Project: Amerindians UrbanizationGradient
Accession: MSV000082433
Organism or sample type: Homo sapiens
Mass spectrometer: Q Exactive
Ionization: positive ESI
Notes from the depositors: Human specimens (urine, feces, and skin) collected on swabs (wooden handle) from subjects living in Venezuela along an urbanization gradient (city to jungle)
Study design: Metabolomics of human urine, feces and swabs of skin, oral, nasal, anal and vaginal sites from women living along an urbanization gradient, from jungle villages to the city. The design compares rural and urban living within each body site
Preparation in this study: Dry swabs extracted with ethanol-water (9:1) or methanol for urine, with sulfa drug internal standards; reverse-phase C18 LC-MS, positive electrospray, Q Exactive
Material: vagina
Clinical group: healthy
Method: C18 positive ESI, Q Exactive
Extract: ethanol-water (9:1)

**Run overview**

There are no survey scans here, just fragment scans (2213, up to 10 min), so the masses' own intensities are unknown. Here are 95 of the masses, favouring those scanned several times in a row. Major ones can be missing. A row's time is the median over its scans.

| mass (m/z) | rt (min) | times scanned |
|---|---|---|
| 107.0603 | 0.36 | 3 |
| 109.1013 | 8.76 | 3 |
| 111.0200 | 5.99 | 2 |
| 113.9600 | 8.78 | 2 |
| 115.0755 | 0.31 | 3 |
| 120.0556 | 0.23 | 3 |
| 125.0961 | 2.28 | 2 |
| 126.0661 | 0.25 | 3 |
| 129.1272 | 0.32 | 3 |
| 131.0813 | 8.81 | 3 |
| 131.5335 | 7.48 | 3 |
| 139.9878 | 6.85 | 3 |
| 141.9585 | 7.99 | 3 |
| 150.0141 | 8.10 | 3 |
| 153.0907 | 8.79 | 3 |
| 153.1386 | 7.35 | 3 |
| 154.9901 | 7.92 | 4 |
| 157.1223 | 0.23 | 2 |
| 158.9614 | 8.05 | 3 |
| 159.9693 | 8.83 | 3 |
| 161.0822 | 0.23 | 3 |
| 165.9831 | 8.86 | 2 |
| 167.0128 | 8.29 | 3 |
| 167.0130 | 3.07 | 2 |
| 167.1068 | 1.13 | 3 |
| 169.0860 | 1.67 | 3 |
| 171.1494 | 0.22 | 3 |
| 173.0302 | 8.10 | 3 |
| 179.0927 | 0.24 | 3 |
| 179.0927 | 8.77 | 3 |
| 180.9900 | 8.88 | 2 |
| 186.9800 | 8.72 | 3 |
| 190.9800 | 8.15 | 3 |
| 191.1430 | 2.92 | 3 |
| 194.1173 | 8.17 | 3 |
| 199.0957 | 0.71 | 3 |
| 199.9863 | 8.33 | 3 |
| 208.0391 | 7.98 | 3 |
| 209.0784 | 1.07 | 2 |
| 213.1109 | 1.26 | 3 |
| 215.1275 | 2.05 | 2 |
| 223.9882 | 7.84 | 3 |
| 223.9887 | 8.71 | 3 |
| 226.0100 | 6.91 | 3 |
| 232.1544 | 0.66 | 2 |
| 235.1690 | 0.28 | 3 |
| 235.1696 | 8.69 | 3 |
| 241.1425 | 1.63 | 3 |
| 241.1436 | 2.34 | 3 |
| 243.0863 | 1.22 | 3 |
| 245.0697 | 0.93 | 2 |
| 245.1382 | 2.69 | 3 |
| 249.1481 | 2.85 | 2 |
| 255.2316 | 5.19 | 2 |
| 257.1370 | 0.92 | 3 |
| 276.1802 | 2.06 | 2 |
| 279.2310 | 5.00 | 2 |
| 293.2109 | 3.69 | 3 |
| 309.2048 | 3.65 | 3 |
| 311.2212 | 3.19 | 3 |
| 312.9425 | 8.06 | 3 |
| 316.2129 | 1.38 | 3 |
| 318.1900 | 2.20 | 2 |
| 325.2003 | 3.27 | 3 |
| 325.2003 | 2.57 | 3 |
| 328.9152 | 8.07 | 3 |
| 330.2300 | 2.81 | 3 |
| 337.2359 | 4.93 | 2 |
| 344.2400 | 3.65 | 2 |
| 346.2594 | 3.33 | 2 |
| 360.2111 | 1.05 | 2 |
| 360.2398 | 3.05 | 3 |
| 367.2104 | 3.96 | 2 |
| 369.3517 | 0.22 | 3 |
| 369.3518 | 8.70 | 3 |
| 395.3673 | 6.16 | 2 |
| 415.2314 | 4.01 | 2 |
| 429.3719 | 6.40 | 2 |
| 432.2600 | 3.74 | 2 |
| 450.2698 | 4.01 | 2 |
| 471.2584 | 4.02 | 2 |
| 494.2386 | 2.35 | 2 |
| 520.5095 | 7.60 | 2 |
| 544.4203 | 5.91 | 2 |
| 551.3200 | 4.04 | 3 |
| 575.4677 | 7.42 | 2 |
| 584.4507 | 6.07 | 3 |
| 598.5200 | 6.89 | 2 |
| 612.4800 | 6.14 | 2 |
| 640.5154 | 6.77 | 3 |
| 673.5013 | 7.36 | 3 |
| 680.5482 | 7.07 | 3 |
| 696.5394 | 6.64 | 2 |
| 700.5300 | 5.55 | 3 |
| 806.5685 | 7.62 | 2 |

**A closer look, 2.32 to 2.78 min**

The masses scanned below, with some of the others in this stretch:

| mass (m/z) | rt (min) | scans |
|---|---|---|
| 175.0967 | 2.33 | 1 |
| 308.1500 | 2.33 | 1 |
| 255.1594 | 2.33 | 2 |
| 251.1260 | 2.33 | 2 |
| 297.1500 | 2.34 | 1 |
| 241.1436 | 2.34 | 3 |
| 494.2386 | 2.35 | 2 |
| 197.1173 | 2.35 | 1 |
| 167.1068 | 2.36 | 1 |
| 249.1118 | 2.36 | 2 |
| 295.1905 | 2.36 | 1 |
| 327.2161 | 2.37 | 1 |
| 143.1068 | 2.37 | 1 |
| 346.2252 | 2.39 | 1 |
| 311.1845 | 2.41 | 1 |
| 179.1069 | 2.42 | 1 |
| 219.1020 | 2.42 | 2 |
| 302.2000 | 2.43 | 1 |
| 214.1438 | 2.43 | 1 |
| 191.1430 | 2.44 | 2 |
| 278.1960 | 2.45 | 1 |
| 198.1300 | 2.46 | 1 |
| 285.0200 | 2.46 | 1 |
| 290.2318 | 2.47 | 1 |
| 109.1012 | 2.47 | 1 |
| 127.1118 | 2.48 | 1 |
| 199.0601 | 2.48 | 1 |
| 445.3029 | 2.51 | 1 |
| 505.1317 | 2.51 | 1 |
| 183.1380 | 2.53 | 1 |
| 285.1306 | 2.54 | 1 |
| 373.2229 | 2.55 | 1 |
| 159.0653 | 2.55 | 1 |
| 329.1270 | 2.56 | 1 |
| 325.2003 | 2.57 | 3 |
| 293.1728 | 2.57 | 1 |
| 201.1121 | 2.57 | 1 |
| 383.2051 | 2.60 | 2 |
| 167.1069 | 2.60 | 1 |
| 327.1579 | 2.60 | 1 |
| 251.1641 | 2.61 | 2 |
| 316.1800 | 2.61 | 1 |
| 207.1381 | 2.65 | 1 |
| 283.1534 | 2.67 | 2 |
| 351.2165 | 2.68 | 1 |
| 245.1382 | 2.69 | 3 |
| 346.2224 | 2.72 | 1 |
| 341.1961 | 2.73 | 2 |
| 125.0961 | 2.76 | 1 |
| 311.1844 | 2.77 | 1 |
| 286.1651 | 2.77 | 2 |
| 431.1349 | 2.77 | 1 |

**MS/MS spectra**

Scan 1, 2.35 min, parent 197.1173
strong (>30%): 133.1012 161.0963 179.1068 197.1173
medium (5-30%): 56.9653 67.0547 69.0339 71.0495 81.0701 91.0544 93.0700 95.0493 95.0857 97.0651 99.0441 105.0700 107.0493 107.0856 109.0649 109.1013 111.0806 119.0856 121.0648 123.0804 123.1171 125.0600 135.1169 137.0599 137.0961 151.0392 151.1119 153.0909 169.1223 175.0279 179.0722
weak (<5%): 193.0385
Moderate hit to Loliolide, CC1(C)CC(O)CC2(C)OC(=O)C=C12; C11H16O3 as [M+H]+. The formula is firmer than the structure.
Peak formulas, by exact mass:
  81.0701 = C6H9+
  91.0544 = C7H7+
  93.0700 = C7H9+
  95.0493 = C6H7O+
  95.0857 = C7H11+
  99.0441 = C5H7O2+ (loss of C6H10O)
  105.0700 = C8H9+ (loss of C3H8O3)
  107.0856 = C8H11+ (loss of C3H6O3)
  109.0649 = C7H9O+ (loss of C4H8O2)
  109.1013 = C8H13+ (loss of C3H4O3)
  119.0856 = C9H11+ (loss of C2H6O3)
  121.0648 = C8H9O+ (loss of C3H8O2)
  123.1171 = C9H15+ (loss of C2H2O3)
  135.1169 = C10H15+ (loss of CH2O3)
  137.0599 = C8H9O2+ (loss of C3H8O)
  137.0961 = C9H13O+ (loss of C2H4O2)
  151.1119 = C10H15O+ (loss of CH2O2)
  161.0963 = C11H13O+ (loss of 2 H2O)
  169.1223 = C10H17O2+ (loss of CO)
  179.1068 = C11H15O2+ (loss of H2O)
  197.1173 = precursor

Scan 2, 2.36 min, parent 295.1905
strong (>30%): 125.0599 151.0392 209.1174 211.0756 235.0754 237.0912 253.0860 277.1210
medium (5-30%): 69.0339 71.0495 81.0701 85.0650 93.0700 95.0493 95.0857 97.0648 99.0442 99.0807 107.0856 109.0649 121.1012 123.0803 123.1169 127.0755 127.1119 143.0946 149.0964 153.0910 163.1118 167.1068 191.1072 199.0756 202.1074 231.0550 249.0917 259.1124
Tentative composition C17H27O4+.
Peak formulas, by exact mass:
  69.0339 = C4H5O+
  71.0495 = C4H7O+
  81.0701 = C6H9+
  85.0650 = C5H9O+
  93.0700 = C7H9+
  95.0493 = C6H7O+
  95.0857 = C7H11+
  97.0648 = C6H9O+
  99.0442 = C5H7O2+
  99.0807 = C6H11O+
  107.0856 = C8H11+
  109.0649 = C7H9O+
  123.1169 = C9H15+
  125.0599 = C7H9O2+
  127.0755 = C7H11O2+
  127.1119 = C8H15O+
  151.0392 = C8H7O3+
  153.0910 = C9H13O2+
  163.1118 = C11H15O+
  167.1068 = C10H15O2+
  191.1072 = C12H15O2+
  209.1174 = C12H17O3+ (loss of C5H10O)

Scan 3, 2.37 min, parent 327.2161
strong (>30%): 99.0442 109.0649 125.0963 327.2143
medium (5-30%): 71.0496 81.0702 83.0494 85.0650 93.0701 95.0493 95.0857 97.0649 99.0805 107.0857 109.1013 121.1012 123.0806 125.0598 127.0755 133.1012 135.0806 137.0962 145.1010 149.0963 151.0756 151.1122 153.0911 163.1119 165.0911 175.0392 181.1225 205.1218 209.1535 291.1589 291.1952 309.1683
Tentative composition C18H31O5+. A better scan would help confirm this.
Peak formulas, by exact mass:
  71.0496 = C4H7O+
  81.0702 = C6H9+
  83.0494 = C5H7O+
  85.0650 = C5H9O+
  93.0701 = C7H9+
  95.0493 = C6H7O+
  95.0857 = C7H11+
  97.0649 = C6H9O+
  99.0442 = C5H7O2+
  99.0805 = C6H11O+
  107.0857 = C8H11+
  109.0649 = C7H9O+
  109.1013 = C8H13+
  125.0598 = C7H9O2+
  127.0755 = C7H11O2+
  137.0962 = C9H13O+
  145.1010 = C11H13+
  151.0756 = C9H11O2+
  151.1122 = C10H15O+
  153.0911 = C9H13O2+
  163.1119 = C11H15O+
  165.0911 = C10H13O2+
  181.1225 = C11H17O2+
  209.1535 = C13H21O2+
  291.1952 = C18H27O3+ (loss of 2 H2O)
  327.2143 = precursor

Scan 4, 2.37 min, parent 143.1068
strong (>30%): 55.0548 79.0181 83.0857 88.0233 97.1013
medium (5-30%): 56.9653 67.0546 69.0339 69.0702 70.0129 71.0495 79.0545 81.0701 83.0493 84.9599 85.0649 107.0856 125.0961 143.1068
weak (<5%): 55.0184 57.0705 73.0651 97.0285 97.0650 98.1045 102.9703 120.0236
Composition C8H15O2+; not identified further. May be an in-source fragment.
Peak formulas, by exact mass:
  55.0184 = C3H3O+ (loss of C5H12O)
  55.0548 = C4H7+ (loss of C4H8O2)
  67.0546 = C5H7+ (loss of C3H8O2)
  69.0339 = C4H5O+ (loss of C4H10O)
  69.0702 = C5H9+ (loss of C3H6O2)
  71.0495 = C4H7O+ (loss of C4H8O)
  79.0545 = C6H7+
  81.0701 = C6H9+ (loss of C2H6O2)
  83.0493 = C5H7O+ (loss of C3H8O)
  83.0857 = C6H11+ (loss of C2H4O2)
  85.0649 = C5H9O+ (loss of C3H6O)
  97.1013 = C7H13+ (loss of CH2O2)
  107.0856 = C8H11+ (loss of 2 H2O)
  143.1068 = precursor

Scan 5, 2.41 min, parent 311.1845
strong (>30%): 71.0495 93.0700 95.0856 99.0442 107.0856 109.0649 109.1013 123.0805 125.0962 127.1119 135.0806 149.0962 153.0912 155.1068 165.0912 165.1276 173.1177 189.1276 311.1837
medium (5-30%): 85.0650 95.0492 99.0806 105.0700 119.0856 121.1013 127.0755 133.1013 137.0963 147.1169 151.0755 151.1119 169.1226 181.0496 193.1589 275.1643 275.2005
Tentative composition C17H27O5+.
Peak formulas, by exact mass:
  71.0495 = C4H7O+
  85.0650 = C5H9O+
  93.0700 = C7H9+
  95.0492 = C6H7O+
  95.0856 = C7H11+
  99.0442 = C5H7O2+
  99.0806 = C6H11O+
  105.0700 = C8H9+
  107.0856 = C8H11+
  109.0649 = C7H9O+
  109.1013 = C8H13+
  119.0856 = C9H11+
  127.0755 = C7H11O2+
  127.1119 = C8H15O+
  137.0963 = C9H13O+
  147.1169 = C11H15+
  151.0755 = C9H11O2+
  151.1119 = C10H15O+
  153.0912 = C9H13O2+
  155.1068 = C9H15O2+
  165.0912 = C10H13O2+
  165.1276 = C11H17O+
  169.1226 = C10H17O2+
  173.1177 = C9H17O3+
  181.0496 = C9H9O4+
  189.1276 = C13H17O+
  193.1589 = C13H21O+
  275.1643 = C17H23O3+ (loss of 2 H2O)
  311.1837 = precursor

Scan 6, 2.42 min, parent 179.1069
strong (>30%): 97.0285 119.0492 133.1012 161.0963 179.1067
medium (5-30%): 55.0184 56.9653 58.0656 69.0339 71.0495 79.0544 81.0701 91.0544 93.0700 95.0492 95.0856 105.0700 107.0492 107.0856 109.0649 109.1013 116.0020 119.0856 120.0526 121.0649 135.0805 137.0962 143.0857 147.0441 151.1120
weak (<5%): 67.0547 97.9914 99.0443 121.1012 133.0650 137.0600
Appears at about the same time as scan 1, and together they fit one molecule, C11H16O3, as [M+H]+ there and [M+H-H2O]+ here. So this ion is probably C11H15O2+.
Peak formulas, by exact mass:
  55.0184 = C3H3O+
  67.0547 = C5H7+
  69.0339 = C4H5O+
  71.0495 = C4H7O+
  79.0544 = C6H7+
  81.0701 = C6H9+ (loss of C5H6O2)
  91.0544 = C7H7+ (loss of C4H8O2)
  93.0700 = C7H9+ (loss of C4H6O2)
  95.0492 = C6H7O+ (loss of C5H8O)
  95.0856 = C7H11+ (loss of C4H4O2)
  97.0285 = C5H5O2+ (loss of C6H10)
  99.0443 = C5H7O2+ (loss of C6H8)
  105.0700 = C8H9+ (loss of C3H6O2)
  107.0492 = C7H7O+ (loss of C4H8O)
  107.0856 = C8H11+ (loss of C3H4O2)
  109.0649 = C7H9O+ (loss of C4H6O)
  109.1013 = C8H13+ (loss of C3H2O2)
  119.0492 = C8H7O+ (loss of C3H8O)
  119.0856 = C9H11+ (loss of C2H4O2)
  121.0649 = C8H9O+ (loss of C3H6O)
  133.0650 = C9H9O+ (loss of C2H6O)
  137.0600 = C8H9O2+ (loss of C3H6)
  137.0962 = C9H13O+ (loss of C2H2O)
  143.0857 = C11H11+ (loss of 2 H2O)
  151.1120 = C10H15O+ (loss of CO)
  161.0963 = C11H13O+ (loss of H2O)
  179.1067 = precursor

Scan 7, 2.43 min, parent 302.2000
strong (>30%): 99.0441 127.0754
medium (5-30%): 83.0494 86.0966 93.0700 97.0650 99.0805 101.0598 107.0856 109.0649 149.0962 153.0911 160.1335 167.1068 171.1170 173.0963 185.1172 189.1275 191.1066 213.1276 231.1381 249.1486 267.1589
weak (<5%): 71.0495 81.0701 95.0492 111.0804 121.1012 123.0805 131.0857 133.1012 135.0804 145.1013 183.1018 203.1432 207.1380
By mass alone: 107.0856 C8H11+, 93.0700 C7H9+, 86.0966 C5H12N+.

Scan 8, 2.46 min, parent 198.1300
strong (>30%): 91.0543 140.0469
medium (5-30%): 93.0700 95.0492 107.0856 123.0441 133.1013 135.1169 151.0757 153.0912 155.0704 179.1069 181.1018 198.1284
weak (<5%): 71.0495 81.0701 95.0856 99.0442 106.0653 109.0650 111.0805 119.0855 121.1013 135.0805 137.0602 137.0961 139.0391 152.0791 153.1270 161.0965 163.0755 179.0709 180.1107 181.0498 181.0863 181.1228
By mass alone: 135.1169 C10H15+, 107.0856 C8H11+, 93.0700 C7H9+.

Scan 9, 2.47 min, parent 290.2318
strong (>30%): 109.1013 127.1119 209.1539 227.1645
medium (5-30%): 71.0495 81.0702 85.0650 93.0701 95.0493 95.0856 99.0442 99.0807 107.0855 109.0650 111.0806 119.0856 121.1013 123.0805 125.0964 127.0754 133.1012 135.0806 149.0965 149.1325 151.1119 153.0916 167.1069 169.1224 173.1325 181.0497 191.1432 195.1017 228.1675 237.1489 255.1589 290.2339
Ion C15H32NO4+, likely [M+NH4]+ of C15H28O4; structure open.
Peak formulas, by exact mass:
  71.0495 = C4H7O+
  81.0702 = C6H9+
  85.0650 = C5H9O+
  93.0701 = C7H9+
  95.0493 = C6H7O+
  95.0856 = C7H11+
  99.0442 = C5H7O2+
  99.0807 = C6H11O+
  107.0855 = C8H11+
  109.0650 = C7H9O+
  109.1013 = C8H13+
  111.0806 = C7H11O+
  119.0856 = C9H11+
  127.0754 = C7H11O2+
  127.1119 = C8H15O+
  149.1325 = C11H17+
  151.1119 = C10H15O+
  153.0916 = C9H13O2+
  173.1325 = C13H17+
  191.1432 = C13H19O+
  209.1539 = C13H21O2+
  227.1645 = C13H23O3+
  290.2339 = precursor

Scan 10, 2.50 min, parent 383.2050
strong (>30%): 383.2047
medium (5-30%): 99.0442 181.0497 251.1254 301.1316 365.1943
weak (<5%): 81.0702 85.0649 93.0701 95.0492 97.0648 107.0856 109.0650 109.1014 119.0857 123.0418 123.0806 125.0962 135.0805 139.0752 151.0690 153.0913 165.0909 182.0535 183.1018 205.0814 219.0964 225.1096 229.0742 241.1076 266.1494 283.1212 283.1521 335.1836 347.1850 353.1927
Ion C18H32NaO7+, likely [M+Na]+ of C18H32O7; structure open. A better scan would help confirm this.
Peak formulas, by exact mass:
  81.0702 = C6H9+
  85.0649 = C5H9O+
  93.0701 = C7H9+
  95.0492 = C6H7O+
  97.0648 = C6H9O+
  99.0442 = C5H7O2+
  107.0856 = C8H11+
  109.0650 = C7H9O+
  109.1014 = C8H13+
  119.0857 = C9H11+
  123.0418 = C5H8NaO2+
  139.0752 = C8H11O2+
  153.0913 = C9H13O2+
  165.0909 = C10H13O2+
  181.0497 = C9H9O4+
  183.1018 = C10H15O3+
  225.1096 = C10H18NaO4+
  241.1076 = C12H17O5+
  251.1254 = C12H20NaO4+
  335.1836 = C17H28NaO5+ (loss of CH4O2)
  353.1927 = C17H30NaO6+ (loss of CH2O)
  365.1943 = C18H30NaO6+ (loss of H2O)
  383.2047 = precursor

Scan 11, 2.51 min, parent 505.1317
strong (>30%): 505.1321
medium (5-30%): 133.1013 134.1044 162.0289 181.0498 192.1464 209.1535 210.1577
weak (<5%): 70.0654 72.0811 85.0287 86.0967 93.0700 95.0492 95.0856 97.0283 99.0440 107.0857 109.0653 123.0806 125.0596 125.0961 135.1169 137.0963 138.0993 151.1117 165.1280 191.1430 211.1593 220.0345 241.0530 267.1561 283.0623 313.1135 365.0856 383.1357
By mass alone: 135.1169 C10H15+, 107.0857 C8H11+, 95.0856 C7H11+, 93.0700 C7H9+, 86.0967 C5H12N+, 85.0287 C4H5O2+, 72.0811 C4H10N+, 70.0654 C4H8N+.

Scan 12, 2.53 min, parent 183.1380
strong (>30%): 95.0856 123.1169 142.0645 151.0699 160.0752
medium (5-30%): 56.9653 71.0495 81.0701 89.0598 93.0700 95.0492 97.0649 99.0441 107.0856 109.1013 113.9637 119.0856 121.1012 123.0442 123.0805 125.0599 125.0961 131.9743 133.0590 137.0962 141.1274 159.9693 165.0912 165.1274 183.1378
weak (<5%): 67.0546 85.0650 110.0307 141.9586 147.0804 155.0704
Ion C11H19O2+, likely [M+H]+ of C11H18O2; structure open.
Peak formulas, by exact mass:
  67.0546 = C5H7+
  71.0495 = C4H7O+
  81.0701 = C6H9+
  85.0650 = C5H9O+ (loss of C6H10O)
  93.0700 = C7H9+ (loss of C4H10O2)
  95.0492 = C6H7O+ (loss of C5H12O)
  95.0856 = C7H11+ (loss of C4H8O2)
  97.0649 = C6H9O+ (loss of C5H10O)
  99.0441 = C5H7O2+ (loss of C6H12)
  107.0856 = C8H11+ (loss of C3H8O2)
  109.1013 = C8H13+ (loss of C3H6O2)
  119.0856 = C9H11+
  123.1169 = C9H15+ (loss of C2H4O2)
  125.0599 = C7H9O2+ (loss of C4H10)
  137.0962 = C9H13O+ (loss of C2H6O)
  141.1274 = C9H17O+ (loss of C2H2O)
  165.1274 = C11H17O+ (loss of H2O)
  183.1378 = precursor

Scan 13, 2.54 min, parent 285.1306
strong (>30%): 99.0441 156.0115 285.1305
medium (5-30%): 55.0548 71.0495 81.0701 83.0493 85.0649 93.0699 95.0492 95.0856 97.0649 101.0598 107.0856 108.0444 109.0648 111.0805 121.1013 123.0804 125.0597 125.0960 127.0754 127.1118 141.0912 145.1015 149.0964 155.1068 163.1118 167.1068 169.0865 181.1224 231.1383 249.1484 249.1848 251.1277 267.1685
Tentative composition C12H22NaO6+. This ion alone may not settle the call.
Peak formulas, by exact mass:
  55.0548 = C4H7+
  71.0495 = C4H7O+
  81.0701 = C6H9+
  83.0493 = C5H7O+
  85.0649 = C5H9O+
  93.0699 = C7H9+
  95.0492 = C6H7O+
  95.0856 = C7H11+
  97.0649 = C6H9O+
  99.0441 = C5H7O2+
  101.0598 = C5H9O2+
  107.0856 = C8H11+
  109.0648 = C7H9O+
  111.0805 = C7H11O+
  125.0597 = C7H9O2+
  127.0754 = C7H11O2+
  127.1118 = C8H15O+
  141.0912 = C8H13O2+
  145.1015 = C11H13+
  155.1068 = C9H15O2+
  163.1118 = C11H15O+
  167.1068 = C10H15O2+
  169.0865 = C9H13O3+
  181.1224 = C11H17O2+
  285.1305 = precursor

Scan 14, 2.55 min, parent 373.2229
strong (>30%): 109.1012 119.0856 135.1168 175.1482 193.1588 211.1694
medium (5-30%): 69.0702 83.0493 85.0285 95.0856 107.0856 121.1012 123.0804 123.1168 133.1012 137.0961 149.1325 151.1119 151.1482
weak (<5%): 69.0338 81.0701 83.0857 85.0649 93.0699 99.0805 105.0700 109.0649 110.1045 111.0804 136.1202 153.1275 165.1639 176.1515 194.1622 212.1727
Ion C19H33O7+, likely [M+H]+ of C19H32O7; structure open. Likely class: Fatty Acyls.
Ranked candidates for C19H32O7 [M+H]+:
  CC1=CC(=O)CC(C)(C)C1CCC(C)OC1OC(CO)C(O)C(O)C1O 0.12
  not listed 0.88
Peak formulas, by exact mass:
  69.0702 = C5H9+
  81.0701 = C6H9+
  83.0493 = C5H7O+
  85.0285 = C4H5O2+
  95.0856 = C7H11+
  107.0856 = C8H11+
  109.0649 = C7H9O+
  109.1012 = C8H13+
  119.0856 = C9H11+
  123.1168 = C9H15+
  135.1168 = C10H15+
  137.0961 = C9H13O+
  149.1325 = C11H17+
  151.1119 = C10H15O+
  151.1482 = C11H19+
  175.1482 = C13H19+
  193.1588 = C13H21O+
  211.1694 = C13H23O2+

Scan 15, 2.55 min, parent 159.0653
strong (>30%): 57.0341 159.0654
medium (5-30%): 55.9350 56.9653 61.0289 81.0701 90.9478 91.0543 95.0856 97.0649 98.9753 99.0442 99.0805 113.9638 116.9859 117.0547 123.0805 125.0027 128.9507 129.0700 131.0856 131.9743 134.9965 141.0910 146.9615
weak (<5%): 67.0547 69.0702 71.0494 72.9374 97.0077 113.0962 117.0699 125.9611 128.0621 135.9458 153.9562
Ion C7H11O4+, likely [M+H]+ of C7H10O4; structure open.
Ranked candidates:
  Glyceryl diacetate, CC(=O)OCC(CO)OC(C)=O as [M+H-H2O]+ 0.10
  (3-acetyloxy-2-hydroxypropyl) acetate, CC(=O)OCC(O)COC(C)=O as [M+H-H2O]+ 0.07
  [(E)-3-acetyloxyprop-2-enyl] acetate, CC(=O)OC=CCOC(C)=O as [M+H]+ 0.03
  2-acetyloxyprop-1-enyl acetate, CC(=O)OC=C(C)OC(C)=O as [M+H]+ 0.03
  not listed 0.77
Peak formulas, by exact mass:
  57.0341 = C3H5O+
  61.0289 = C2H5O2+ (loss of C5H6O2)
  81.0701 = C6H9+ (loss of CH2O4)
  97.0649 = C6H9O+ (loss of CH2O3)
  99.0442 = C5H7O2+ (loss of C2H4O2)
  117.0547 = C5H9O3+ (loss of C2H2O)
  159.0654 = precursor

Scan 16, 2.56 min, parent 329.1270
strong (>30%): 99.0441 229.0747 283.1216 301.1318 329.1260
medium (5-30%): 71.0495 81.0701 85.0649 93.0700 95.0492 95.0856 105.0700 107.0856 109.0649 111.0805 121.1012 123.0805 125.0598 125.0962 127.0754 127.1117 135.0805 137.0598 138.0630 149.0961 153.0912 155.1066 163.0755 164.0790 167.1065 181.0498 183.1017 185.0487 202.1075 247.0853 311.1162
Mass differences fit H2O to 311.1162, CO to 301.1318, CH2O2 to 283.1216. By mass alone: 107.0856 C8H11+, 105.0700 C8H9+, 95.0856 C7H11+, 93.0700 C7H9+, 81.0701 C6H9+. Candidate ion formulas, none certain: C21H17N2O2+, score 0.31; C13H21N4O4S+, score 0.12.

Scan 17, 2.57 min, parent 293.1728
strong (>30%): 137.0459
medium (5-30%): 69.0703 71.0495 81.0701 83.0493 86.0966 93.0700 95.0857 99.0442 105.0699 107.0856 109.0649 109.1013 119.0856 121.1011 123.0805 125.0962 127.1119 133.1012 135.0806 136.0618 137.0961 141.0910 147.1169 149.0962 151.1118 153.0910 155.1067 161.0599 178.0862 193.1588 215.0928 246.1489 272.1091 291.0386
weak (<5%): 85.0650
Tentative composition C17H25O4+. A better scan would help confirm this.

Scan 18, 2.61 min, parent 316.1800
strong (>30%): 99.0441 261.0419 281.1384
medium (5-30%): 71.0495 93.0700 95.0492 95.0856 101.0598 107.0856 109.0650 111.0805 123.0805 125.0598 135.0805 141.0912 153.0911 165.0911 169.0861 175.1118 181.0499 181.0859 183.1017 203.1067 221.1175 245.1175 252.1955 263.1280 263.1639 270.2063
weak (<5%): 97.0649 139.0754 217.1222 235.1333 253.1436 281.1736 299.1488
By mass alone: 107.0856 C8H11+, 95.0856 C7H11+, 93.0700 C7H9+.

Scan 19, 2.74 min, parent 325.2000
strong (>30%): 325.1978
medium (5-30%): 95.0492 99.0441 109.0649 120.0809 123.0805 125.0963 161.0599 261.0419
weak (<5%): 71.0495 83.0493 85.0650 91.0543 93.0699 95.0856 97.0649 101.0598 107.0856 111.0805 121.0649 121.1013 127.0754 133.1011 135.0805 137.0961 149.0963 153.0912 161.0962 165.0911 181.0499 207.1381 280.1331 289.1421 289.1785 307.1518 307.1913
Mass differences fit H2O to 307.1913, 2 H2O to 289.1785. By mass alone: 120.0809 C8H10N+, 107.0856 C8H11+, 95.0856 C7H11+, 93.0699 C7H9+, 91.0543 C7H7+.

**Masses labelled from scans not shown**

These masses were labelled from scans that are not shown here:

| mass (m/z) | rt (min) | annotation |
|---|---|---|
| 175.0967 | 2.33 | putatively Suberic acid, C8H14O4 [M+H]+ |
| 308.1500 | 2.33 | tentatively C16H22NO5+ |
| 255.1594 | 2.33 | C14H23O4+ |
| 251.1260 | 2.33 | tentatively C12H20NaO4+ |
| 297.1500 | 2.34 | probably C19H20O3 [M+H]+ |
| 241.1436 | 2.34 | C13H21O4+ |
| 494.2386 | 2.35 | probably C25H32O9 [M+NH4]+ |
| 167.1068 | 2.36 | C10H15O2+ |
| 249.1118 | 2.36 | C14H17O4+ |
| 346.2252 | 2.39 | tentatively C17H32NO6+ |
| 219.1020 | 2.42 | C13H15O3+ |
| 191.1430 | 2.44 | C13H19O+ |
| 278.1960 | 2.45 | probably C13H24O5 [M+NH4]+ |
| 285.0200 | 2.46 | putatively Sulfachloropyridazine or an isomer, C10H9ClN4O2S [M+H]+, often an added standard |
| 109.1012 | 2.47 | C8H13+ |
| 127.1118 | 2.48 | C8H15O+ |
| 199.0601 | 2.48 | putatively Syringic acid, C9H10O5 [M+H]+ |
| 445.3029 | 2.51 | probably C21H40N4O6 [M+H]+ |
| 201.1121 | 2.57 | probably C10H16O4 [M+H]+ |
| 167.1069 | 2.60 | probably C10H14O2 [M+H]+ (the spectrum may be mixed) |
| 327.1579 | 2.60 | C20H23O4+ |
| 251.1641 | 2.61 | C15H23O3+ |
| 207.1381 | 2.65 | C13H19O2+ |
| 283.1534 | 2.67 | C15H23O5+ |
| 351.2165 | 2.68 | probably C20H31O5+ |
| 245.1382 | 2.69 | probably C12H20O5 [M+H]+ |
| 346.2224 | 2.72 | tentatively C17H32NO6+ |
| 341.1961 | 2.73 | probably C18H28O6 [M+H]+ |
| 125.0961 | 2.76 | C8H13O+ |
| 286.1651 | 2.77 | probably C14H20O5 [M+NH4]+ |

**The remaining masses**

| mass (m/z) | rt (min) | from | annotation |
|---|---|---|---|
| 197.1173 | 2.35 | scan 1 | tentatively Loliolide or an isomer, C11H16O3 [M+H]+ |
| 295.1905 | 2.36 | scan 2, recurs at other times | tentatively C17H27O4+ (perhaps background, or a peak's tail) |
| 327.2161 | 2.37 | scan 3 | tentatively C18H31O5+ |
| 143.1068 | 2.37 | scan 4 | C8H15O2+ |
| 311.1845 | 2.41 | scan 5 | tentatively C17H27O5+ |
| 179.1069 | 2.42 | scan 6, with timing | probably [M+H-H2O]+ of the molecule that gives 197.1173 (tentatively Loliolide or an isomer) |
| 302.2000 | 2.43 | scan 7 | unlabelled |
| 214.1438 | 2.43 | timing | probably [M+NH4]+ of the molecule that gives 197.1173 (tentatively Loliolide or an isomer) |
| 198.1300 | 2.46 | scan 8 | unlabelled |
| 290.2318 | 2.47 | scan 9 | probably C15H28O4 [M+NH4]+ |
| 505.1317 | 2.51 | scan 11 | unlabelled |
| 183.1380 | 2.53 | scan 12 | probably C11H18O2 [M+H]+ |
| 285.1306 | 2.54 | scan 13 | tentatively C12H22NaO6+ |
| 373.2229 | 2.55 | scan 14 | probably C19H32O7 [M+H]+ |
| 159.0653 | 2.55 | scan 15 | probably C7H10O4 [M+H]+ |
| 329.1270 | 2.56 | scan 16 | unlabelled |
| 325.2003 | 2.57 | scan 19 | unlabelled |
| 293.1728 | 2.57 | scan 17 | tentatively C17H25O4+ |
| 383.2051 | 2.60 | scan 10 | probably C18H32O7 [M+Na]+ |
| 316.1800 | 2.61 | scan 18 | unlabelled |
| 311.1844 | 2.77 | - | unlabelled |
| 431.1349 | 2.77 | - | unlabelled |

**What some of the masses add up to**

- At 2.35 min, 3 masses probably come from one molecule, tentatively Loliolide or an isomer (C11H16O3): 197.1173 [M+H]+, 214.1438 [M+NH4]+ and 179.1069 [M+H-H2O]+.